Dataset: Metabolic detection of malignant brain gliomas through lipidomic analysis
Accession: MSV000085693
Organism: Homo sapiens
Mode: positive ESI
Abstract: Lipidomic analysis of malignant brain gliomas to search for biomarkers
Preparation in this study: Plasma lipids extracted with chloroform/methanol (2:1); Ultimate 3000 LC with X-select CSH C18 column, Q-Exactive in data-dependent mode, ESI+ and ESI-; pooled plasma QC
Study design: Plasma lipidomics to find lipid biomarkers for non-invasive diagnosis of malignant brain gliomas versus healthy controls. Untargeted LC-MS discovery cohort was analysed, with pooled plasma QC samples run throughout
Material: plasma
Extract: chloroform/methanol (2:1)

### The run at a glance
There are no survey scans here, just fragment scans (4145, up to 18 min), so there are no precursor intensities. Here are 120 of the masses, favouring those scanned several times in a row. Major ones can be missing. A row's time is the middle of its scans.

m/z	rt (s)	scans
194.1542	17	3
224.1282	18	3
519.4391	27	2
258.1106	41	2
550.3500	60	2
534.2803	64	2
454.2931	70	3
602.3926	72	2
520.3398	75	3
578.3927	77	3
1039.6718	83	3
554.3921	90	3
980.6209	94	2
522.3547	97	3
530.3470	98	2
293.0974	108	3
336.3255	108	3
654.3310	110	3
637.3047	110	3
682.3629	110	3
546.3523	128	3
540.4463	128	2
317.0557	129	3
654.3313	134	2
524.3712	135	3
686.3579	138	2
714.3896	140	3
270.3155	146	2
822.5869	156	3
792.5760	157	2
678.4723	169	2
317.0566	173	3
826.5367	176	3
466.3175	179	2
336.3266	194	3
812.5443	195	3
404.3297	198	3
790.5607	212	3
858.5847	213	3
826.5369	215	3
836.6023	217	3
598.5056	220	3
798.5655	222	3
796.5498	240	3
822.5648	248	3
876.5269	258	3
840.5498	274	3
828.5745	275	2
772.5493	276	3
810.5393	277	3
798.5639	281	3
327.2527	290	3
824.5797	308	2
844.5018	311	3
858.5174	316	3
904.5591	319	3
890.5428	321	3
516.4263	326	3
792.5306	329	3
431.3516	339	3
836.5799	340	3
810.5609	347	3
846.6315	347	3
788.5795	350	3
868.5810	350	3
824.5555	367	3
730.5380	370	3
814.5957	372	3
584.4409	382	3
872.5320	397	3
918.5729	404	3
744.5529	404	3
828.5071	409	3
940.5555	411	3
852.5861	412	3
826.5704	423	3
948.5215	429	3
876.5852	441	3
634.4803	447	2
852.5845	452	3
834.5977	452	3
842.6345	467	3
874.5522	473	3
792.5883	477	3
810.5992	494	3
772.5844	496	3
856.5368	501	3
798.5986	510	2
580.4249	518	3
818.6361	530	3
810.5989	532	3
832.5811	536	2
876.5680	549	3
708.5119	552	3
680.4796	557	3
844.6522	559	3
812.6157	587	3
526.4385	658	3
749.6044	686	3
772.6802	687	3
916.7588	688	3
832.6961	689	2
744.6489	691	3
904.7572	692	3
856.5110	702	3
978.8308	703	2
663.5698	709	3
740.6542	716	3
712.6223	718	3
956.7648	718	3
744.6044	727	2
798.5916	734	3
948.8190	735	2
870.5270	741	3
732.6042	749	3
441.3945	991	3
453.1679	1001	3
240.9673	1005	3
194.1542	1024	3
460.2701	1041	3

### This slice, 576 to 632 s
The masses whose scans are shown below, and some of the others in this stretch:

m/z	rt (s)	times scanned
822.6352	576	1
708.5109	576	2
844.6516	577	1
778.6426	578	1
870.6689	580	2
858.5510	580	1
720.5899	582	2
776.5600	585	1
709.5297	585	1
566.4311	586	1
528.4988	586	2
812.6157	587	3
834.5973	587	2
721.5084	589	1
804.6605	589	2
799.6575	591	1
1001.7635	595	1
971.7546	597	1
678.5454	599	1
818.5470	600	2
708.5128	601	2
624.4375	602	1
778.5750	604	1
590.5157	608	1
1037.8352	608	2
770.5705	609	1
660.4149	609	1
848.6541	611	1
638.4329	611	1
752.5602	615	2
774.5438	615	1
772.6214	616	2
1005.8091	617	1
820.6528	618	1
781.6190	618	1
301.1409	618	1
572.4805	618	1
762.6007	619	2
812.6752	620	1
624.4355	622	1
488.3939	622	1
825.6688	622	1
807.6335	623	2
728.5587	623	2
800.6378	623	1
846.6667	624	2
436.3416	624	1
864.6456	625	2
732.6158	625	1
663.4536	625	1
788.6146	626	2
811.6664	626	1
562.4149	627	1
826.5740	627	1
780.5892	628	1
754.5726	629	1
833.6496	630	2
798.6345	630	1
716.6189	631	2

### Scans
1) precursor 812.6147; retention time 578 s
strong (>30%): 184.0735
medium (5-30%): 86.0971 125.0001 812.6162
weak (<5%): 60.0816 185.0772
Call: Lipid: PC 38:3 (C46H86NO8P, [M+H]+).
Assigned peaks:
- m/z 86.0971 C5H12N+
- m/z 125.0001 C2H6O4P+
- m/z 812.6162 C46H87NO8P+ (precursor)

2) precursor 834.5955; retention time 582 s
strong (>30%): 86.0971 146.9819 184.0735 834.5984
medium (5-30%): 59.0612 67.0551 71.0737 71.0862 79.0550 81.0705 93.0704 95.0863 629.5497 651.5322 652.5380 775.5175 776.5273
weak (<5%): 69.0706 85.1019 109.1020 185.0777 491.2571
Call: Appears at about the same time as scan 1, and the two masses fit one molecule, C46H86NO8P, as [M+H]+ there and [M+Na]+ here. That would make the ion C46H86NNaO8P+.
Assigned peaks:
- m/z 67.0551 C5H7+
- m/z 69.0706 C5H9+
- m/z 71.0862 C5H11+
- m/z 79.0550 C6H7+
- m/z 81.0705 C6H9+
- m/z 85.1019 C6H13+
- m/z 86.0971 C5H12N+
- m/z 93.0704 C7H9+
- m/z 95.0863 C7H11+
- m/z 109.1020 C8H13+
- m/z 146.9819 C2H5NaO4P+
- m/z 491.2571 C25H41NaO6P+
- m/z 776.5273 C42H76NNaO8P+ loss of C4H10
- m/z 834.5984 C46H86NNaO8P+ (precursor)

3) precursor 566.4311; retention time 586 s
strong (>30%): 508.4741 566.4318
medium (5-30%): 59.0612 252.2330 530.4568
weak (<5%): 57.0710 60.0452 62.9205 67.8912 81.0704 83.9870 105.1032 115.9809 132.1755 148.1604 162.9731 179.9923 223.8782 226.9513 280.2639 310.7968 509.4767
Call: Mass differences fit HCl to 530.4568. Low-mass fragments fit 105.1032 C4H13N2O+, 81.0704 C6H9+, 60.0452 C2H6NO+, 59.0612 C2H7N2+.

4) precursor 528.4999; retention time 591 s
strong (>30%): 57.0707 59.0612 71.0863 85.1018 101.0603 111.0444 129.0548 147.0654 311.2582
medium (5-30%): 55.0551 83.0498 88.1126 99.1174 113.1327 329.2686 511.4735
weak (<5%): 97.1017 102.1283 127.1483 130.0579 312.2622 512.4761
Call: Likely formula C32H62O4 ([M+NH4]+, ion C32H66NO4+). (p = 0.89).
Assigned peaks:
- m/z 55.0551 C4H7+
- m/z 57.0707 C4H9+
- m/z 71.0863 C5H11+
- m/z 83.0498 C5H7O+
- m/z 85.1018 C6H13+
- m/z 99.1174 C7H15+
- m/z 101.0603 C5H9O2+
- m/z 111.0444 C6H7O2+
- m/z 113.1327 C8H17+
- m/z 129.0548 C6H9O3+
- m/z 147.0654 C6H11O4+
- m/z 329.2686 C19H37O4+ loss of C13H29N
- m/z 511.4735 C32H63O4+ loss of NH3
Candidates for C32H62O4 [M+NH4]+, with the chance of each:
- bis(11-methyldodecyl) hexanedioate, CC(C)CCCCCCCCCCOC(=O)CCCCC(=O)OCCCCCCCCCCC(C)C: 0.16
- ditridecyl hexanedioate, CCCCCCCCCCCCCOC(=O)CCCCC(=O)OCCCCCCCCCCCCC: 0.12
- other: 0.72

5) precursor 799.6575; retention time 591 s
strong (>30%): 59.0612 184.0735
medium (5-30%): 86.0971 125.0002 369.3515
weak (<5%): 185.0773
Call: Low-mass fragments fit 86.0971 C5H12N+, 59.0612 C2H7N2+.

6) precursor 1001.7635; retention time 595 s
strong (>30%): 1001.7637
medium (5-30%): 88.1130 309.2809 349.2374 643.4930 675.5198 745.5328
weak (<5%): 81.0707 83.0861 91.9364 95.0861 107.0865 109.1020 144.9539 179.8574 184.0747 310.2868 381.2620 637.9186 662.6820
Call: Low-mass fragments fit 109.1020 C8H13+, 107.0865 C8H11+, 95.0861 C7H11+, 88.1130 C5H14N+, 83.0861 C6H11+, 81.0707 C6H9+.

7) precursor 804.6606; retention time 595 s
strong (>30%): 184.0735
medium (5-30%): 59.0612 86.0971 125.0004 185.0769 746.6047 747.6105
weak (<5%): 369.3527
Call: Low-mass fragments fit 86.0971 C5H12N+, 59.0612 C2H7N2+.

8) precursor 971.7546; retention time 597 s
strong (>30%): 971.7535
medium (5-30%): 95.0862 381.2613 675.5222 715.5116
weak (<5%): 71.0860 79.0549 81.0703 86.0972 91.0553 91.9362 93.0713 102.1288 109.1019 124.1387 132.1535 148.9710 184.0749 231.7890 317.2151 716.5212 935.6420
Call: Low-mass fragments fit 109.1019 C8H13+, 102.1288 C6H16N+, 95.0862 C7H11+, 93.0713 C7H9+, 91.0553 C7H7+, 86.0972 C5H12N+, 81.0703 C6H9+, 79.0549 C6H7+, 71.0860 C5H11+.

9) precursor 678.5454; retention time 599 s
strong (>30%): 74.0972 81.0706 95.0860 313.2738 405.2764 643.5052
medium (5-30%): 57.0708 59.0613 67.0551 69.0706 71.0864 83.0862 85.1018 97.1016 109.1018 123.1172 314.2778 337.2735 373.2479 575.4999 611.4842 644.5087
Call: Low-mass fragments fit 123.1172 C9H15+, 109.1018 C8H13+, 97.1016 C7H13+, 95.0860 C7H11+, 85.1018 C6H13+, 83.0862 C6H11+, 81.0706 C6H9+, 74.0972 C4H12N+, 71.0864 C5H11+, 69.0706 C5H9+, 67.0551 C5H7+, 59.0613 C2H7N2+, 57.0708 C4H9+.

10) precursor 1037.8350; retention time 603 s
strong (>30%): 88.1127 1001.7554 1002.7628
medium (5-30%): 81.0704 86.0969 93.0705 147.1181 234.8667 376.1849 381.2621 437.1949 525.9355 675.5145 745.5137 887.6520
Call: Low-mass fragments fit 147.1181 C11H15+, 93.0705 C7H9+, 88.1127 C5H14N+, 86.0969 C5H12N+, 81.0704 C6H9+.

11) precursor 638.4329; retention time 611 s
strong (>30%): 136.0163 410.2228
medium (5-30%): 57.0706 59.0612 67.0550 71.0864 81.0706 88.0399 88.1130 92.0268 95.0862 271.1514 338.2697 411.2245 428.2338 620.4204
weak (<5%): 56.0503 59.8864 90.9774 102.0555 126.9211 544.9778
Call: Low-mass fragments fit 95.0862 C7H11+, 88.1130 C5H14N+, 88.0399 C3H6NO2+, 81.0706 C6H9+, 71.0864 C5H11+, 67.0550 C5H7+, 59.0612 C2H7N2+, 57.0706 C4H9+.

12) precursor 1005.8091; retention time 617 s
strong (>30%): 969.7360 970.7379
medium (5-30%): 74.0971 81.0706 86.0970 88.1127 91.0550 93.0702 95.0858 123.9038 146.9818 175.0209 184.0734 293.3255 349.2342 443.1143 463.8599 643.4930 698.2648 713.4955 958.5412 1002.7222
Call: Low-mass fragments fit 95.0858 C7H11+, 93.0702 C7H9+, 91.0550 C7H7+, 88.1127 C5H14N+, 86.0970 C5H12N+, 81.0706 C6H9+, 74.0971 C4H12N+.

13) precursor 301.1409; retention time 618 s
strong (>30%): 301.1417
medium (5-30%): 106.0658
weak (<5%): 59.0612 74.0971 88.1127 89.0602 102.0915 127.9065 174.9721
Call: Formula candidates: C14H17N6O2+ 0.14. Low-mass fragments fit 106.0658 C7H8N+, 89.0602 C4H9O2+, 88.1127 C5H14N+, 74.0971 C4H12N+, 59.0612 C2H7N2+.

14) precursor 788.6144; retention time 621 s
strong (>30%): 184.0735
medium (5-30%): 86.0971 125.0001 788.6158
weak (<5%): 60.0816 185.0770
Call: [M+H]+ of PC 36:1, C44H86NO8P (rule-based lipid annotation). Sum composition; the individual chains are not resolved.
Assigned peaks:
- m/z 86.0971 C5H12N+
- m/z 125.0001 C2H6O4P+
- m/z 788.6158 C44H87NO8P+ (precursor)

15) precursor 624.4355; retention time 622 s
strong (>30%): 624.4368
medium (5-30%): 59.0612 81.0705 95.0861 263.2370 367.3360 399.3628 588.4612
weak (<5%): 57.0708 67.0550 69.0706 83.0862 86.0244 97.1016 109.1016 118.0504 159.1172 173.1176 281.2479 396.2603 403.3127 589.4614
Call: Best ion formula, uncertain: C34H64ClNNaO5+. (p = 0.52).
Assigned peaks:
- m/z 57.0708 C4H9+
- m/z 67.0550 C5H7+
- m/z 69.0706 C5H9+
- m/z 81.0705 C6H9+
- m/z 83.0862 C6H11+
- m/z 86.0244 C3H4NO2+
- m/z 95.0861 C7H11+
- m/z 97.1016 C7H13+
- m/z 109.1016 C8H13+
- m/z 118.0504 C4H8NO3+
- m/z 159.1172 C12H15+
- m/z 173.1176 C9H17O3+
- m/z 399.3628 C26H48NaO+
- m/z 588.4612 C34H63NNaO5+ loss of HCl
- m/z 624.4368 C34H64ClNNaO5+ (precursor)

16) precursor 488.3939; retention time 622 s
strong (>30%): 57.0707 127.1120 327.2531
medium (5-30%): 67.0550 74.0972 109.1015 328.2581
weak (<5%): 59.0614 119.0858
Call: Best ion formula, uncertain: C27H54NO6+.
Assigned peaks:
- m/z 57.0707 C4H9+
- m/z 67.0550 C5H7+
- m/z 109.1015 C8H13+
- m/z 127.1120 C8H15O+
- m/z 327.2531 C19H35O4+ loss of C8H19NO2

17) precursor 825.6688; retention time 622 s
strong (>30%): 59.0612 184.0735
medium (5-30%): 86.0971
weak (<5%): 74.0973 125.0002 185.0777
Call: Low-mass fragments fit 86.0971 C5H12N+, 59.0612 C2H7N2+.

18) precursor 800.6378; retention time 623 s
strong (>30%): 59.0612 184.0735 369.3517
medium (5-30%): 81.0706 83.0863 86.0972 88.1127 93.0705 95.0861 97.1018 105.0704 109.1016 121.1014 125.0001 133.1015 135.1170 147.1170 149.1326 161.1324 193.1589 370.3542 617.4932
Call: Low-mass fragments fit 161.1324 C12H17+, 149.1326 C11H17+, 147.1170 C11H15+, 135.1170 C10H15+, 133.1015 C10H13+, 121.1014 C9H13+, 109.1016 C8H13+, 105.0704 C8H9+, 97.1018 C7H13+, 95.0861 C7H11+, 93.0705 C7H9+, 88.1127 C5H14N+, 86.0972 C5H12N+, 83.0863 C6H11+, 81.0706 C6H9+, 59.0612 C2H7N2+.

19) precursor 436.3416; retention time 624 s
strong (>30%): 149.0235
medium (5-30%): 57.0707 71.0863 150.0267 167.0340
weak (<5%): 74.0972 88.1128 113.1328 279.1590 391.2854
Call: Likely formula C26H42O4 ([M+NH4]+, ion C26H46NO4+). (p = 0.92). Likely class: Benzene and substituted derivatives.
Assigned peaks:
- m/z 57.0707 C4H9+
- m/z 71.0863 C5H11+
- m/z 149.0235 C8H5O3+
- m/z 167.0340 C8H7O4+
- m/z 279.1590 C16H23O4+ loss of C10H23N
Candidates for C26H42O4 [M+NH4]+, with the chance of each:
- Dinonyl phthalate, CCCCCCCCCOC(=O)c1ccccc1C(=O)OCCCCCCCCC: 0.11
- Octyl decyl phthalate, CCCCCCCCCCOC(=O)c1ccccc1C(=O)OCCCCCCCC: 0.05
- 1-O-heptyl 2-O-undecyl benzene-1,2-dicarboxylate, CCCCCCCCCCCOC(=O)c1ccccc1C(=O)OCCCCCCC: 0.04
- bis(2-ethylheptyl) benzene-1,2-dicarboxylate, CCCCCC(CC)COC(=O)c1ccccc1C(=O)OCC(CC)CCCCC: 0.03
- other: 0.77

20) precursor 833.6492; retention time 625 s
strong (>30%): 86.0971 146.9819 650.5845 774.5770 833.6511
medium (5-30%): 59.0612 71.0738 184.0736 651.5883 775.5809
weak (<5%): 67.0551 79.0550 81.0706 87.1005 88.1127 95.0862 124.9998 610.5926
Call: Ion formula C47H91N2NaO6P+; adduct and structure open. (p = 0.99). Likely class: Sphingolipids.
Assigned peaks:
- m/z 59.0612 C2H7N2+
- m/z 81.0706 C6H9+
- m/z 86.0971 C5H12N+
- m/z 95.0862 C7H11+
- m/z 146.9819 C2H5NaO4P+
- m/z 774.5770 C44H82NNaO6P+ loss of C3H9N
- m/z 833.6511 C47H91N2NaO6P+ (precursor)

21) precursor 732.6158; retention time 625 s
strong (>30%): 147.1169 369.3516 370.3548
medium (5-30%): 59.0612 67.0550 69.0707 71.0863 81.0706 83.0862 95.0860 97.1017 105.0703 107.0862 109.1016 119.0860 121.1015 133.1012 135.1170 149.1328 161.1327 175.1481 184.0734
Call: A weak lead: CE 18:1;O4, C45H78O6, [M+NH4]+. (p = 0.52).
Assigned peaks:
- m/z 67.0550 C5H7+
- m/z 69.0707 C5H9+
- m/z 71.0863 C5H11+
- m/z 81.0706 C6H9+
- m/z 83.0862 C6H11+
- m/z 95.0860 C7H11+
- m/z 97.1017 C7H13+
- m/z 105.0703 C8H9+
- m/z 107.0862 C8H11+
- m/z 109.1016 C8H13+
- m/z 119.0860 C9H11+
- m/z 121.1015 C9H13+
- m/z 133.1012 C10H13+
- m/z 135.1170 C10H15+
- m/z 147.1169 C11H15+
- m/z 149.1328 C11H17+
- m/z 161.1327 C12H17+
- m/z 175.1481 C13H19+
- m/z 369.3516 C27H45+

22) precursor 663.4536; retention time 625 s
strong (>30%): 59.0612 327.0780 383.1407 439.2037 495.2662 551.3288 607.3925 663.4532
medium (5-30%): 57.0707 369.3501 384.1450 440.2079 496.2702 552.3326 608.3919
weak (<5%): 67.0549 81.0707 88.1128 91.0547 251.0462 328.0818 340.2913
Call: [M+H]+ of C42H63O4P; probably Tris(2,4-di-tert-butylphenyl)phosphate, CC(C)(C)c1ccc(OP(=O)(Oc2ccc(C(C)(C)C)cc2C(C)(C)C)Oc2ccc(C(C)(C)C)cc2C(C)(C)C)c(C(C)(C)C)c1 or a near isomer. (p = 0.77). Likely class: Organic phosphoric acids and derivatives.
Assigned peaks:
- m/z 57.0707 C4H9+
- m/z 251.0462 C12H12O4P+
- m/z 327.0780 C18H16O4P+
- m/z 383.1407 C22H24O4P+
- m/z 439.2037 C26H32O4P+
- m/z 495.2662 C30H40O4P+ loss of C12H24
- m/z 551.3288 C34H48O4P+ loss of C8H16
- m/z 607.3925 C38H56O4P+ loss of C4H8
- m/z 663.4532 C42H64O4P+ (precursor)
Candidates for C42H63O4P [M+H]+, with the chance of each:
- Tris(2,4-di-tert-butylphenyl)phosphate, CC(C)(C)c1ccc(OP(=O)(Oc2ccc(C(C)(C)C)cc2C(C)(C)C)Oc2ccc(C(C)(C)C)cc2C(C)(C)C)c(C(C)(C)C)c1: 0.35
- tris(3,5-ditert-butylphenyl) phosphate, CC(C)(C)c1cc(OP(=O)(Oc2cc(C(C)(C)C)cc(C(C)(C)C)c2)Oc2cc(C(C)(C)C)cc(C(C)(C)C)c2)cc(C(C)(C)C)c1: 0.05
- tris[2-(2,4,4-trimethylpentan-2-yl)phenyl] phosphate, CC(C)(C)CC(C)(C)c1ccccc1OP(=O)(Oc1ccccc1C(C)(C)CC(C)(C)C)Oc1ccccc1C(C)(C)CC(C)(C)C: 0.05
- other: 0.55

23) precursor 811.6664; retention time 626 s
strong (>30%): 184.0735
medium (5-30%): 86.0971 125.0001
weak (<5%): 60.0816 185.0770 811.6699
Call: SM 42:3;O2, C47H91N2O6P, [M+H]+; sphingomyelin by its class-specific fragments. Only the total of carbons and double bonds is known.
Assigned peaks:
- m/z 86.0971 C5H12N+
- m/z 125.0001 C2H6O4P+
- m/z 811.6699 C47H92N2O6P+ (precursor)

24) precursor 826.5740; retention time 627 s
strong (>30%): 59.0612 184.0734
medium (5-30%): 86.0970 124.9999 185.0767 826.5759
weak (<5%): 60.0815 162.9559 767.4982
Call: Elutes with scan 14, and together they fit one molecule, C44H86NO8P, as [M+H]+ there and [M+K]+ here. Going by this scan only: Low-mass fragments fit 86.0970 C5H12N+, 59.0612 C2H7N2+.

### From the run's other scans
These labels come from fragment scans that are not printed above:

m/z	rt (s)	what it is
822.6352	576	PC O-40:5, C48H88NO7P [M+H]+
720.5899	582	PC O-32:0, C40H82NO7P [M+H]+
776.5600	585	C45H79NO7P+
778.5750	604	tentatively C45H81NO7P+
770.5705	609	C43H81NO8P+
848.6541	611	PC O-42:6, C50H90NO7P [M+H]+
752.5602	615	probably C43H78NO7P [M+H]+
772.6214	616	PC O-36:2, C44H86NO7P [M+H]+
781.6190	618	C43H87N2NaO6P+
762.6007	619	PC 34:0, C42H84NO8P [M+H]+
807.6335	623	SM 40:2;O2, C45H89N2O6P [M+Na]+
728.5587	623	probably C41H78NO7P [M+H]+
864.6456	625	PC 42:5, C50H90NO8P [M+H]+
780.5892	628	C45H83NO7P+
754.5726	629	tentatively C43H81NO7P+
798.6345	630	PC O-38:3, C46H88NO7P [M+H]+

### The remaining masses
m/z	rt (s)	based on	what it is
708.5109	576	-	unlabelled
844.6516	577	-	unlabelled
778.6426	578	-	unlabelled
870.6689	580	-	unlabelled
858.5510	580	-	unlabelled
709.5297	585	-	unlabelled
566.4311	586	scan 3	unlabelled
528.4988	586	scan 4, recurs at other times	probably C32H62O4 [M+NH4]+ (perhaps background, or a peak's tail)
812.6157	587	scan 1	PC 38:3, C46H86NO8P [M+H]+
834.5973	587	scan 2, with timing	probably [M+Na]+ of the molecule that gives 812.6157 (PC 38:3)
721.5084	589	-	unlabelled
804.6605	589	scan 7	unlabelled
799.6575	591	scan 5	unlabelled
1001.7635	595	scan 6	unlabelled
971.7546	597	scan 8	unlabelled
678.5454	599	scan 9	unlabelled
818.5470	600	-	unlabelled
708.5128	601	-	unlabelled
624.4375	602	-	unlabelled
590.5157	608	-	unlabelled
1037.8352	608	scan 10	unlabelled
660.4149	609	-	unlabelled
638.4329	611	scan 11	unlabelled
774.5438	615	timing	probably [M+Na]+ of the molecule that gives 752.5602 (C43H78NO7P)
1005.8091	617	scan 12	unlabelled
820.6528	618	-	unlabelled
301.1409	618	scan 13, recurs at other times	unlabelled (perhaps background, or a peak's tail)
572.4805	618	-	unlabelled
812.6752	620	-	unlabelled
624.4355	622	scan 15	tentatively C34H64ClNNaO5+
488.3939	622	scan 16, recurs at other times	tentatively C27H54NO6+ (perhaps background, or a peak's tail)
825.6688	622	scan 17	unlabelled
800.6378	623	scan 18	unlabelled
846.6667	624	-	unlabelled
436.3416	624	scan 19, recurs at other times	probably C26H42O4 [M+NH4]+ (perhaps background, or a peak's tail)
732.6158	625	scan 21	tentatively CE 18:1;O4, C45H78O6 [M+NH4]+
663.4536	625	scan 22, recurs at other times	likely Tris(2,4-di-tert-butylphenyl)phosphate or an isomer, C42H63O4P [M+H]+, usually a lab contaminant (perhaps background, or a peak's tail)
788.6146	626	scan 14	PC 36:1, C44H86NO8P [M+H]+
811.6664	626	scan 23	SM 42:3;O2, C47H91N2O6P [M+H]+
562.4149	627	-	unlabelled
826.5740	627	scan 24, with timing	probably [M+K]+ of the molecule that gives 788.6146 (PC 36:1)
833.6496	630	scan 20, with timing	probably [M+Na]+ of the molecule that gives 811.6664 (SM 42:3;O2)
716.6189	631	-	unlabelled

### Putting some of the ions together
- At 587 s, 2 masses probably come from one molecule, PC 38:3 (C46H86NO8P): 812.6157 [M+H]+ and 834.5973 [M+Na]+.
- At 615 s, 2 masses probably come from one molecule, C43H78NO7P: 752.5602 [M+H]+ and 774.5438 [M+Na]+.
- At 626 s, 2 masses probably come from one molecule, PC 36:1 (C44H86NO8P): 788.6146 [M+H]+ and 826.5740 [M+K]+.
- At 626 s, 2 masses probably come from one molecule, SM 42:3;O2 (C47H91N2O6P): 811.6664 [M+H]+ and 833.6496 [M+Na]+.